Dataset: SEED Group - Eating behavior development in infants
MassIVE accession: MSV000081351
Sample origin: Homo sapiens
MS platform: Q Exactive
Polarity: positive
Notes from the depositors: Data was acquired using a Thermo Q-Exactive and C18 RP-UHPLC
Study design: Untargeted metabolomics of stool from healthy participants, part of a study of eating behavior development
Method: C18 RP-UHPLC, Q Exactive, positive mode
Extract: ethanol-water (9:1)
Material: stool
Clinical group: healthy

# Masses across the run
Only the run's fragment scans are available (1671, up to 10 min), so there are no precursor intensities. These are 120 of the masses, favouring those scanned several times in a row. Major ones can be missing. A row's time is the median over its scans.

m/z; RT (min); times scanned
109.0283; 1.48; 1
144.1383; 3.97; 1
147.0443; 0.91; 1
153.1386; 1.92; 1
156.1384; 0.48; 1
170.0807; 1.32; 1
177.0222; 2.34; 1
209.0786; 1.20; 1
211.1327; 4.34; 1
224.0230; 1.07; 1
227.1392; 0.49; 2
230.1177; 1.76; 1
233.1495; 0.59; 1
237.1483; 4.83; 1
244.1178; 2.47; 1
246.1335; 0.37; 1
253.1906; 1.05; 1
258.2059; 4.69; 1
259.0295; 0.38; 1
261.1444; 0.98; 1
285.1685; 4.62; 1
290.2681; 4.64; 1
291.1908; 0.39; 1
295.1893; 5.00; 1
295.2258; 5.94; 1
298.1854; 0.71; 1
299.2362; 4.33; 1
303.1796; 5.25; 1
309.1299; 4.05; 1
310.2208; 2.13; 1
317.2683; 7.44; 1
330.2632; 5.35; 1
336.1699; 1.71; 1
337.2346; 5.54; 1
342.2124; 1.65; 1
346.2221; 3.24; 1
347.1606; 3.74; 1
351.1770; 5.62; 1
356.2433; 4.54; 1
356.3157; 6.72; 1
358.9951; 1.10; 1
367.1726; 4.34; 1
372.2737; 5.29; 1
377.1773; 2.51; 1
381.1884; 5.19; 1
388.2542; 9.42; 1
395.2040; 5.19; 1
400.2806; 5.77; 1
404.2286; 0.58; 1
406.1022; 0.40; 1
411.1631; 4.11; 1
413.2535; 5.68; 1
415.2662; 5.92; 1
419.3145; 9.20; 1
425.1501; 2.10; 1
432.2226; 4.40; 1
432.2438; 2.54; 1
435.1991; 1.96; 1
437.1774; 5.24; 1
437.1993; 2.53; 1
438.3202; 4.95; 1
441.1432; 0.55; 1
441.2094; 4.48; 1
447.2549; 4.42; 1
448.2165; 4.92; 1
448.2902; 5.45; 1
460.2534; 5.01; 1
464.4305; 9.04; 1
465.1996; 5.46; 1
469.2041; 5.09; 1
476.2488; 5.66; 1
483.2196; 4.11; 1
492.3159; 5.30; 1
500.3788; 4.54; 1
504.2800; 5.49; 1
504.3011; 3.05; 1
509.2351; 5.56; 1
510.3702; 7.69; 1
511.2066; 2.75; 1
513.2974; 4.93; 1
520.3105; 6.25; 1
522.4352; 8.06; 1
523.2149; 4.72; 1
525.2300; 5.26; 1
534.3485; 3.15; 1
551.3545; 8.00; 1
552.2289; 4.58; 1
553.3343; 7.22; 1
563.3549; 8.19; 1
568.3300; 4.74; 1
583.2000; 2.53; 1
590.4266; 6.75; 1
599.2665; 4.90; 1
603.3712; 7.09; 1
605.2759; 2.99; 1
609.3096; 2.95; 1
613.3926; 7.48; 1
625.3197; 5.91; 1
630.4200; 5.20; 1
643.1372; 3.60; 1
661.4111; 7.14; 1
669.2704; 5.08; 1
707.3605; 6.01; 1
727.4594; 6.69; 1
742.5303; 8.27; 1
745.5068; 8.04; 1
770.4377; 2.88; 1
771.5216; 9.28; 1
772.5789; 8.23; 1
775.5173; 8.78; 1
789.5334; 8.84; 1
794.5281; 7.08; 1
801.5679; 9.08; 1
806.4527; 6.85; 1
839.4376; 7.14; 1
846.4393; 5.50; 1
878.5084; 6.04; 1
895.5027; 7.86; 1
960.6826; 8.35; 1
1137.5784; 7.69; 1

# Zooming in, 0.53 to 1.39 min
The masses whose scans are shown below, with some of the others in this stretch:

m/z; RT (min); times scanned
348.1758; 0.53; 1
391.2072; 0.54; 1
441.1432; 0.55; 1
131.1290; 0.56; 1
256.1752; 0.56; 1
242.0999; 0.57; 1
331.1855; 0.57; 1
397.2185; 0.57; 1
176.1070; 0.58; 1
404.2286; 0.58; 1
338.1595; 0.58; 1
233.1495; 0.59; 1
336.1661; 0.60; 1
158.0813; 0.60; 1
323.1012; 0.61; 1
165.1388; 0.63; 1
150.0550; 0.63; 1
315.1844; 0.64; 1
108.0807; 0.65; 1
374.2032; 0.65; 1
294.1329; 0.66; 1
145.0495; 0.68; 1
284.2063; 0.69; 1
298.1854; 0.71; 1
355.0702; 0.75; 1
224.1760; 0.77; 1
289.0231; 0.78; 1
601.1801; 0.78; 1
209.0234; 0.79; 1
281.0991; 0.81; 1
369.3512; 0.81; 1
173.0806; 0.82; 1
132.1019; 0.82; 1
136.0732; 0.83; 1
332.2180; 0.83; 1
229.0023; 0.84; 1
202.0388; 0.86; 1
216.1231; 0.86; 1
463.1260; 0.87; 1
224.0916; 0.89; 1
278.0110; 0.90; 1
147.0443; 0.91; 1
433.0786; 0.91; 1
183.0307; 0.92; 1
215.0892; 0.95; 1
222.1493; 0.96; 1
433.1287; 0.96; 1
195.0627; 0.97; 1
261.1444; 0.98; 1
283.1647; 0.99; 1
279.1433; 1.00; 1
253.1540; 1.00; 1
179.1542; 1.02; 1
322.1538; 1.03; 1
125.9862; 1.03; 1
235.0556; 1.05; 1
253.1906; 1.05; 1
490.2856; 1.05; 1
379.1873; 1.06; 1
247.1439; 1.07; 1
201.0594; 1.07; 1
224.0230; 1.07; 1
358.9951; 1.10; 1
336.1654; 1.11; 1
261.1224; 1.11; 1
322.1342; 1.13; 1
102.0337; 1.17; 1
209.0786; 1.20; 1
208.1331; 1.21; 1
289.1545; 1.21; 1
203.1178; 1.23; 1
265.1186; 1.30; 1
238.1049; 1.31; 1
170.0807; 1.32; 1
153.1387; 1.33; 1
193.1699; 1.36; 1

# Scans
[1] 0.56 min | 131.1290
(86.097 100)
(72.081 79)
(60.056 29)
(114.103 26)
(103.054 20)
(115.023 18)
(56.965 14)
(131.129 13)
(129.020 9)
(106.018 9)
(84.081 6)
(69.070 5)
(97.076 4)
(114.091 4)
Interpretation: The ion is C5H15N4+.

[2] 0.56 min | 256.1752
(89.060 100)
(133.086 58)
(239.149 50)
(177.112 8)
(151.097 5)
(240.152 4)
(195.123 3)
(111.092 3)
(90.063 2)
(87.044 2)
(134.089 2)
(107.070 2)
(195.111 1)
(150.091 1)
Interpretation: [M+NH4]+ of C10H22O6; probably pentaethylene glycol, OCCOCCOCCOCCOCCO or a near isomer. Estimated probability 0.75.
Structure candidates for C10H22O6 [M+NH4]+, most likely first:
- pentaethylene glycol, OCCOCCOCCOCCOCCO: 0.46
- other: 0.54
Fragment ions:
- m/z 239.149 C10H23O6+ (loss of NH3)
- m/z 177.112 C8H17O4+
- m/z 151.097 C6H15O4+
- m/z 89.060 C4H9O2+

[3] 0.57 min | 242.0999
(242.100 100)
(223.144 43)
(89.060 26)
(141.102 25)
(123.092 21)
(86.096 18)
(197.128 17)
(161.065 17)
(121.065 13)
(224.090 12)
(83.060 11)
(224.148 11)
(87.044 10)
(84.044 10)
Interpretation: The ion is C9H17NNaO5+. This scan alone may not settle the call.

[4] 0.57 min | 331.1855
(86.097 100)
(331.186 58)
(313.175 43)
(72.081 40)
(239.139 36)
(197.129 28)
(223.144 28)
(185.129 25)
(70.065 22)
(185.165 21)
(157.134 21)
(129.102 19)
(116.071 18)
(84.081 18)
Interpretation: Best ion formula, uncertain: C15H27N2O6+. Estimated probability 0.83. Class: Carboxylic acids and derivatives.
Fragment ions:
- m/z 331.186 precursor
- m/z 313.175 C15H25N2O5+ (loss of H2O)
- m/z 239.139 C12H19N2O3+ (loss of C3H8O3)
- m/z 223.144 C12H19N2O2+
- m/z 197.129 C10H17N2O2+
- m/z 185.165 C10H21N2O+
- m/z 185.129 C9H17N2O2+
- m/z 157.134 C8H17N2O+
- m/z 129.102 C6H13N2O+
- m/z 116.071 C5H10NO2+
- m/z 86.097 C5H12N+
- m/z 84.081 C5H10N+
- m/z 72.081 C4H10N+
- m/z 70.065 C4H8N+

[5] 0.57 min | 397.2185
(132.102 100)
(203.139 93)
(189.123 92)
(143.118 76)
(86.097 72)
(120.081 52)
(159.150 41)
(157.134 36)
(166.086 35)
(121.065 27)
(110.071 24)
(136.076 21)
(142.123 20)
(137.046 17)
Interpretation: By mass alone: 159.150 C8H19N2O+, 157.134 C8H17N2O+, 143.118 C7H15N2O+, 142.123 C8H16NO+, 136.076 C8H10NO+, 132.102 C6H14NO2+, 121.065 C8H9O+, 120.081 C8H10N+, 110.071 C5H8N3+, 86.097 C5H12N+. Commonly read as 136.076 (tyrosine immonium), 120.081 (phenylalanine immonium), 110.071 (histidine immonium), though other structures fit. Candidate ion formulas, none certain: C16H33N2O9+ 0.17; C17H29N6O5+ 0.09. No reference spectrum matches.

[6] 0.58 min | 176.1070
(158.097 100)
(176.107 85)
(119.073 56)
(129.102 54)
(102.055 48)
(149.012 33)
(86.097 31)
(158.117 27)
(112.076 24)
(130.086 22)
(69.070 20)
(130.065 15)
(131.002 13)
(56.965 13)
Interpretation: The ion is C11H14NO+. This scan alone may not settle the call.

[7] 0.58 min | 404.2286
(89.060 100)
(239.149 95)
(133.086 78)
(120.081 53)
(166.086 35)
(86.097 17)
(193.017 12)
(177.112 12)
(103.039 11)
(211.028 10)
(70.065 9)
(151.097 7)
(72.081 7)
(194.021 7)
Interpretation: By mass alone: 120.081 C8H10N+, 103.039 C4H7O3+, 89.060 C4H9O2+, 86.097 C5H12N+, 72.081 C4H10N+, 70.065 C4H8N+. Commonly read as 120.081 (phenylalanine immonium), 89.060 (polyethylene glycol unit), 86.097 (leucine or isoleucine immonium), though other structures fit. Formula: undetermined. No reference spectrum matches.

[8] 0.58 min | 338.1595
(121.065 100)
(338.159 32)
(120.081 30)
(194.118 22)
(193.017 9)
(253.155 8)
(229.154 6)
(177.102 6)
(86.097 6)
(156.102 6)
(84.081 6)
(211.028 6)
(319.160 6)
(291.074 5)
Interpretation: Likely formula C17H23NO6 ([M+H]+, ion C17H24NO6+). Estimated probability 0.74.
Fragment ions:
- m/z 338.159 precursor
- m/z 194.118 C11H16NO2+
- m/z 156.102 C8H14NO2+
- m/z 121.065 C8H9O+
- m/z 120.081 C8H10N+
- m/z 86.097 C5H12N+
- m/z 84.081 C5H10N+

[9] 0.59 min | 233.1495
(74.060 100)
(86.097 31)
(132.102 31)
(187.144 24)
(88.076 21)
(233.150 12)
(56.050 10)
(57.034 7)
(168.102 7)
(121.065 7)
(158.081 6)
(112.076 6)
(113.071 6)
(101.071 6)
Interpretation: Likely formula C10H20N2O4 ([M+H]+, ion C10H21N2O4+). Estimated probability 0.94. Class: Carboxylic acids and derivatives.
Fragment ions:
- m/z 233.150 precursor
- m/z 187.144 C9H19N2O2+ (loss of CH2O2)
- m/z 168.102 C9H14NO2+
- m/z 158.081 C7H12NO3+ (loss of C3H9NO)
- m/z 132.102 C6H14NO2+
- m/z 121.065 C8H9O+
- m/z 113.071 C5H9N2O+
- m/z 112.076 C6H10NO+
- m/z 101.071 C4H9N2O+
- m/z 88.076 C4H10NO+
- m/z 86.097 C5H12N+
- m/z 74.060 C3H8NO+
- m/z 57.034 C3H5O+
- m/z 56.050 C3H6N+

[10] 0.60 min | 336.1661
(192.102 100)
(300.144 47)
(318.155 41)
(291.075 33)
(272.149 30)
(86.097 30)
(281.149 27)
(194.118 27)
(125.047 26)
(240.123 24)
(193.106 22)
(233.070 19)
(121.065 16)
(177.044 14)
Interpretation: Likely formula C14H25NO8 ([M+H]+, ion C14H26NO8+). This scan alone may not settle the call. Estimated probability 0.76.
Fragment ions:
- m/z 318.155 C14H24NO7+ (loss of H2O)
- m/z 300.144 C14H22NO6+ (loss of 2 H2O)
- m/z 272.149 C13H22NO5+ (loss of CH2O2 + H2O)
- m/z 240.123 C12H18NO4+
- m/z 194.118 C11H16NO2+
- m/z 192.102 C11H14NO2+
- m/z 125.047 C6H7NO2+•
- m/z 121.065 C8H9O+
- m/z 86.097 C5H12N+

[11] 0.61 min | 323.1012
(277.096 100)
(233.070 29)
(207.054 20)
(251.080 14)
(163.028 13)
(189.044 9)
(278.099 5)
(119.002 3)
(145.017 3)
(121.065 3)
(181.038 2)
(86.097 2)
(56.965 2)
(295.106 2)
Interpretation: Likely metal adduct ion. Estimated probability 0.51.

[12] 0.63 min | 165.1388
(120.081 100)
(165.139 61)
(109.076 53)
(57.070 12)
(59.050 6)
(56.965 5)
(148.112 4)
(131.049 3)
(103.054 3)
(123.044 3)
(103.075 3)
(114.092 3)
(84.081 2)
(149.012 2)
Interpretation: The ion is C10H17N2+. Estimated probability 0.99.
Fragment ions:
- m/z 165.139 precursor
- m/z 120.081 C8H10N+ (loss of C2H7N)
- m/z 109.076 C6H9N2+ (loss of C4H8)
- m/z 57.070 C4H9+

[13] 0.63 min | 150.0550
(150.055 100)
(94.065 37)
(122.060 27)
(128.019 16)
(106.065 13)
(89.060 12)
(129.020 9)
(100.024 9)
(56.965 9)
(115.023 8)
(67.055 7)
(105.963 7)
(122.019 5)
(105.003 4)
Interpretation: The ion is C8H8NO2+. Estimated probability 1.00.
Fragment ions:
- m/z 150.055 precursor
- m/z 122.060 C7H8NO+ (loss of CO)
- m/z 106.065 C7H8N+ (loss of CO2)
- m/z 94.065 C6H8N+ (loss of C2O2)
- m/z 67.055 C5H7+ (loss of C3HNO2)

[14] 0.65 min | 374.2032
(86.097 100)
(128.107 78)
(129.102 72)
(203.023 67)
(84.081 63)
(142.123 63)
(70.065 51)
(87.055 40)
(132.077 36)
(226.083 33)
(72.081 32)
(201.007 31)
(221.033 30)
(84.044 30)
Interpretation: Likely formula C15H27N5O6 ([M+H]+, ion C15H28N5O6+). Estimated probability 0.92.
Structure candidates for C15H27N5O6 [M+H]+, most likely first:
- Asn-Gln-Ile, CCC(C)C(NC(=O)C(CCC(N)=O)NC(=O)C(N)CC(N)=O)C(=O)O: 0.05
- Asn-Gln-Leu, CC(C)CC(NC(=O)C(CCC(N)=O)NC(=O)C(N)CC(N)=O)C(=O)O: 0.05
- other: 0.90
Fragment ions:
- m/z 226.083 C9H12N3O4+
- m/z 142.123 C8H16NO+
- m/z 132.077 C4H10N3O2+
- m/z 129.102 C6H13N2O+
- m/z 128.107 C7H14NO+
- m/z 87.055 C3H7N2O+
- m/z 86.097 C5H12N+
- m/z 84.081 C5H10N+
- m/z 84.044 C4H6NO+
- m/z 72.081 C4H10N+
- m/z 70.065 C4H8N+

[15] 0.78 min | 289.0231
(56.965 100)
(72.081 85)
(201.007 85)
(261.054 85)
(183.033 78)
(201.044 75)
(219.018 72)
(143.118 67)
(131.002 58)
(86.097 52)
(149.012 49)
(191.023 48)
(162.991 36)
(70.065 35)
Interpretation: Likely metal adduct ion. Estimated probability 0.50.

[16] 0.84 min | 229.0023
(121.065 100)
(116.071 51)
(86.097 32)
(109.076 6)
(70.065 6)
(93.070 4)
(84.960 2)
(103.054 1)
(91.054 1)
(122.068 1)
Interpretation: Formula: undetermined. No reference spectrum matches.

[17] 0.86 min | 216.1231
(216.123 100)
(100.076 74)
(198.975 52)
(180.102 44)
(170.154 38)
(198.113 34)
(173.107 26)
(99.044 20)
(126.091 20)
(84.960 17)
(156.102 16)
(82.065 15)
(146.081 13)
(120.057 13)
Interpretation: Likely formula C10H17NO4 ([M+H]+, ion C10H18NO4+). Estimated probability 0.76.
Fragment ions:
- m/z 216.123 precursor
- m/z 198.113 C10H16NO3+ (loss of H2O)
- m/z 180.102 C10H14NO2+ (loss of 2 H2O)
- m/z 156.102 C8H14NO2+ (loss of C2H4O2)
- m/z 146.081 C6H12NO3+ (loss of C4H6O)
- m/z 126.091 C7H12NO+ (loss of C3H6O3)
- m/z 120.057 C8H8O+•
- m/z 100.076 C5H10NO+
- m/z 99.044 C5H7O2+
- m/z 82.065 C5H8N+

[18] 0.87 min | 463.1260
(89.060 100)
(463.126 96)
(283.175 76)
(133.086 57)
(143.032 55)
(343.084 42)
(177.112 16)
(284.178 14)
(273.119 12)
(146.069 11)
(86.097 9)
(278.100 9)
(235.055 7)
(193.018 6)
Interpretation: By mass alone: 89.060 C4H9O2+, 86.097 C5H12N+. Commonly read as 89.060 (polyethylene glycol unit), though other structures fit. Formula: undetermined. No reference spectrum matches.

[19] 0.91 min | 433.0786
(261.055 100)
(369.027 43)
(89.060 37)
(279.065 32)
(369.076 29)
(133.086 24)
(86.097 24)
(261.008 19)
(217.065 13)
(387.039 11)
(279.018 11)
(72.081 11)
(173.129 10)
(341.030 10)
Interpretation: By mass alone: 89.060 C4H9O2+, 86.097 C5H12N+, 72.081 C4H10N+. Commonly read as 89.060 (polyethylene glycol unit), 86.097 (leucine or isoleucine immonium), though other structures fit. Formula: undetermined. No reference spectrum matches.

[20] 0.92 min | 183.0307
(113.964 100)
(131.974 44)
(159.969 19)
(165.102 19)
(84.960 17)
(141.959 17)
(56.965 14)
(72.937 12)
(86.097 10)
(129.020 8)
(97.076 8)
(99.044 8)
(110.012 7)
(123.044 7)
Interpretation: Reads as iron adduct ion (FeC4H15O4+). Estimated probability 0.71.

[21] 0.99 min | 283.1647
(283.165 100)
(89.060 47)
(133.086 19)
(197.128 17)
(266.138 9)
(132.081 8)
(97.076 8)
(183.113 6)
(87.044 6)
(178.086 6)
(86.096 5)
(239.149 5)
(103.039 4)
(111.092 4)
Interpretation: Best ion formula, uncertain: C14H23N2O4+. Another ion of the same compound would help confirm this. Estimated probability 0.85.
Fragment ions:
- m/z 283.165 precursor
- m/z 266.138 C14H20NO4+ (loss of NH3)
- m/z 197.128 C10H17N2O2+ (loss of C4H6O2)
- m/z 183.113 C9H15N2O2+
- m/z 178.086 C10H12NO2+
- m/z 132.081 C9H10N+
- m/z 111.092 C6H11N2+
- m/z 103.039 C4H7O3+
- m/z 97.076 C5H9N2+
- m/z 87.044 C4H7O2+
- m/z 86.096 C5H12N+

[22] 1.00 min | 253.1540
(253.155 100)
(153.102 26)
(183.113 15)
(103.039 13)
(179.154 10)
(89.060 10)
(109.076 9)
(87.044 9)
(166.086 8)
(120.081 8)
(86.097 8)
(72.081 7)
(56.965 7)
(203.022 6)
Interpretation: Best ion formula, uncertain: C13H21N2O3+. Estimated probability 0.61.
Fragment ions:
- m/z 253.155 precursor
- m/z 183.113 C9H15N2O2+ (loss of C4H6O)
- m/z 179.154 C11H19N2+ (loss of C2H2O3)
- m/z 166.086 C9H12NO2+ (loss of C4H9NO)
- m/z 153.102 C8H13N2O+
- m/z 120.081 C8H10N+
- m/z 109.076 C6H9N2+
- m/z 103.039 C4H7O3+
- m/z 87.044 C4H7O2+
- m/z 86.097 C5H12N+
- m/z 72.081 C4H10N+

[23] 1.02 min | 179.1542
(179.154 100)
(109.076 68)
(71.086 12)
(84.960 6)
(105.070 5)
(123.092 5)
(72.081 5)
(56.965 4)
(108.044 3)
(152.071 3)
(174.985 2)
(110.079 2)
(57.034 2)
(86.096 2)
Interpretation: The ion is C11H19N2+. Estimated probability 0.99.
Fragment ions:
- m/z 179.154 precursor
- m/z 123.092 C7H11N2+ (loss of C4H8)
- m/z 109.076 C6H9N2+ (loss of C5H10)
- m/z 105.070 C8H9+ (loss of C3H10N2)
- m/z 72.081 C4H10N+
- m/z 71.086 C5H11+

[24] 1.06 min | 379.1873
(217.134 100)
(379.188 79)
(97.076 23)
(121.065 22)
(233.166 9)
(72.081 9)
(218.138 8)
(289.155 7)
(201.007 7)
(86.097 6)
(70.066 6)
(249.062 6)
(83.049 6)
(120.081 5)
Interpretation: Neutral losses: C6H10O5 to 217.134. By mass alone: 121.065 C8H9O+, 120.081 C8H10N+, 97.076 C5H9N2+, 86.097 C5H12N+, 83.049 C5H7O+, 72.081 C4H10N+, 70.066 C4H8N+. Candidate ion formulas, none certain: C19H27N2O6+ 0.08. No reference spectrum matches.

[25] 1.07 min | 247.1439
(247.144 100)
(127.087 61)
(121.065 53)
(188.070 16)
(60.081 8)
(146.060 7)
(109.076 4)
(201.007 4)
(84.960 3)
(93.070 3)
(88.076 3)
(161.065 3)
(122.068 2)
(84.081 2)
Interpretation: The ion is C14H19N2O2+. Estimated probability 0.98.
Fragment ions:
- m/z 247.144 precursor
- m/z 188.070 C11H10NO2+ (loss of C3H9N)
- m/z 146.060 C9H8NO+
- m/z 127.087 C6H11N2O+
- m/z 121.065 C8H9O+
- m/z 109.076 C6H9N2+
- m/z 93.070 C7H9+
- m/z 88.076 C4H10NO+
- m/z 60.081 C3H10N+

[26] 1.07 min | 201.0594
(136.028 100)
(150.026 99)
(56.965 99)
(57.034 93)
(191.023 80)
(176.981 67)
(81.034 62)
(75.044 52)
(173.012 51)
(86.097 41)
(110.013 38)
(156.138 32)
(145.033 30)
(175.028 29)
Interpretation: By mass alone: 81.034 C5H5O+, 75.044 C3H7O2+, 57.034 C3H5O+. Formula: undetermined. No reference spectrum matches.

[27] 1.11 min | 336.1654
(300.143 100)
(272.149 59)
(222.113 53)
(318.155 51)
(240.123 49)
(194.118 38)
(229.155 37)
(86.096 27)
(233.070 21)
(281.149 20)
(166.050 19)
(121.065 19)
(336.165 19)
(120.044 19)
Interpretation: Likely formula C14H25NO8 ([M+H]+, ion C14H26NO8+). Estimated probability 0.96.
Fragment ions:
- m/z 336.165 precursor
- m/z 318.155 C14H24NO7+ (loss of H2O)
- m/z 300.143 C14H22NO6+ (loss of 2 H2O)
- m/z 272.149 C13H22NO5+ (loss of CH2O2 + H2O)
- m/z 240.123 C12H18NO4+
- m/z 222.113 C12H16NO3+
- m/z 194.118 C11H16NO2+
- m/z 166.050 C8H8NO3+
- m/z 121.065 C8H9O+
- m/z 120.044 C7H6NO+
- m/z 86.096 C5H12N+

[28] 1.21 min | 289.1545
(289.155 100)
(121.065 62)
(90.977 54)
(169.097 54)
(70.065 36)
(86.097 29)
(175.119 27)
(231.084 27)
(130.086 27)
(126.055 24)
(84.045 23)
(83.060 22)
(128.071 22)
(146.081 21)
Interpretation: Best ion formula, uncertain: C16H21N2O3+. Estimated probability 0.68.
Fragment ions:
- m/z 289.155 precursor
- m/z 169.097 C8H13N2O2+
- m/z 146.081 C6H12NO3+
- m/z 130.086 C6H12NO2+
- m/z 128.071 C6H10NO2+
- m/z 126.055 C6H8NO2+
- m/z 121.065 C8H9O+
- m/z 86.097 C5H12N+
- m/z 84.045 C4H6NO+
- m/z 83.060 C4H7N2+
- m/z 70.065 C4H8N+

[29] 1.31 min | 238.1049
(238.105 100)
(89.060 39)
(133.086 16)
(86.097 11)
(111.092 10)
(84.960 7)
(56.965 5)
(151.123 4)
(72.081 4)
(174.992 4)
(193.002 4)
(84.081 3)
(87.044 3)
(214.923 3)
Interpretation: The ion is C10H17NNaO4+. Another ion of the same compound would help confirm this. Estimated probability 0.97.
Fragment ions:
- m/z 238.105 precursor
- m/z 89.060 C4H9O2+
- m/z 87.044 C4H7O2+
- m/z 86.097 C5H12N+
- m/z 84.081 C5H10N+
- m/z 72.081 C4H10N+

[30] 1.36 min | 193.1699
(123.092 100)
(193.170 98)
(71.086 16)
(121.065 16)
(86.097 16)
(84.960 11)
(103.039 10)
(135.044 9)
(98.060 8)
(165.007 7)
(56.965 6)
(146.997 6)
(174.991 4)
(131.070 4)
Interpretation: The ion is C12H21N2+. Estimated probability 0.98.
Fragment ions:
- m/z 193.170 precursor
- m/z 123.092 C7H11N2+ (loss of C5H10)
- m/z 86.097 C5H12N+
- m/z 71.086 C5H11+

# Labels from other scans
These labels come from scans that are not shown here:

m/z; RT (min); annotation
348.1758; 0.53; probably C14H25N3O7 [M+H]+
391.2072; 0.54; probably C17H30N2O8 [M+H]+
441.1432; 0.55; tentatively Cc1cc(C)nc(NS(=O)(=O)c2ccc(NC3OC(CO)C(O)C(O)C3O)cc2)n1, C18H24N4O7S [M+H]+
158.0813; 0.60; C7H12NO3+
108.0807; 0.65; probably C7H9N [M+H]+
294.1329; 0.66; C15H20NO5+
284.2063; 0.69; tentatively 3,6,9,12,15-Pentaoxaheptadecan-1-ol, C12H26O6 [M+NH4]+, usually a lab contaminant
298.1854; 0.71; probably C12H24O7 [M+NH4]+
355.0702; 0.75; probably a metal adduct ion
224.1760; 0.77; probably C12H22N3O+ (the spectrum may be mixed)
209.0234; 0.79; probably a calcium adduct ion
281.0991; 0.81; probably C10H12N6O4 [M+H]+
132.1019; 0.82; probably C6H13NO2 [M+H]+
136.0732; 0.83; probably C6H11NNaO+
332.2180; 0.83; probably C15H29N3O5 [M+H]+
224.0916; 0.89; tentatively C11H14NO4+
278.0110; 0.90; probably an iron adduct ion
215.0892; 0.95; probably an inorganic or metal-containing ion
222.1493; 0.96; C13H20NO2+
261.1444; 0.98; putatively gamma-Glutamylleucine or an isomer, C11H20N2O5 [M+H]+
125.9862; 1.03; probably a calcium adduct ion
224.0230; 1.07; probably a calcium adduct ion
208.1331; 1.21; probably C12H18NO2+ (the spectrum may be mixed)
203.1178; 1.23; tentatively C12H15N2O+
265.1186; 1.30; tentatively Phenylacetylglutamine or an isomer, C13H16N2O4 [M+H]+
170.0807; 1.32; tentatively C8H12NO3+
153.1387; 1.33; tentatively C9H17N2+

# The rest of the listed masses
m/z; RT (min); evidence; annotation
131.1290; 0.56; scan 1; probably C5H15N4+
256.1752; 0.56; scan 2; likely pentaethylene glycol or an isomer, C10H22O6 [M+NH4]+, usually a lab contaminant
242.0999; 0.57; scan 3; probably C9H17NNaO5+
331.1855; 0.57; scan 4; tentatively C15H27N2O6+
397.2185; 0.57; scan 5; unknown
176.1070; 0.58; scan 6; probably C11H14NO+
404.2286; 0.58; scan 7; unknown
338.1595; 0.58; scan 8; probably C17H23NO6 [M+H]+
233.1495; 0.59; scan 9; probably C10H20N2O4 [M+H]+
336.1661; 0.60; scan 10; probably C14H25NO8 [M+H]+
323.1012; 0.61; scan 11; probably a metal adduct ion
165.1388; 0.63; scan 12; C10H17N2+
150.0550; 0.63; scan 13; C8H8NO2+
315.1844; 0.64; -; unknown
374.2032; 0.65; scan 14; probably C15H27N5O6 [M+H]+
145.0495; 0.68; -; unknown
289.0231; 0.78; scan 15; probably a metal adduct ion
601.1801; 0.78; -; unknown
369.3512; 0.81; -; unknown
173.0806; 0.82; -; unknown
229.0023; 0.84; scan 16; unknown
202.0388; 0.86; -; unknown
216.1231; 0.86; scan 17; probably C10H17NO4 [M+H]+
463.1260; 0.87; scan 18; unknown
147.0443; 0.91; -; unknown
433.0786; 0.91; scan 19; unknown
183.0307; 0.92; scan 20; probably an iron adduct ion
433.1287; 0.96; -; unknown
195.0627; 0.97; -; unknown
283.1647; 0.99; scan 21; tentatively C14H23N2O4+
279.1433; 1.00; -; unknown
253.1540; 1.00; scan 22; tentatively C13H21N2O3+
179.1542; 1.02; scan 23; C11H19N2+
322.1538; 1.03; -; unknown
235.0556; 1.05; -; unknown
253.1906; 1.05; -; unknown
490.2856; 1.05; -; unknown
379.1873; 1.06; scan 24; unknown
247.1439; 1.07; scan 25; C14H19N2O2+
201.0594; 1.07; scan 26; unknown
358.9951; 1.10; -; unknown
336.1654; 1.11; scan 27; probably C14H25NO8 [M+H]+
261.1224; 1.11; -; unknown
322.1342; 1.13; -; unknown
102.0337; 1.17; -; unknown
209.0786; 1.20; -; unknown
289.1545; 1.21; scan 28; tentatively C16H21N2O3+
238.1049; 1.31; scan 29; probably C10H17NNaO4+
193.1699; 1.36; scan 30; C12H21N2+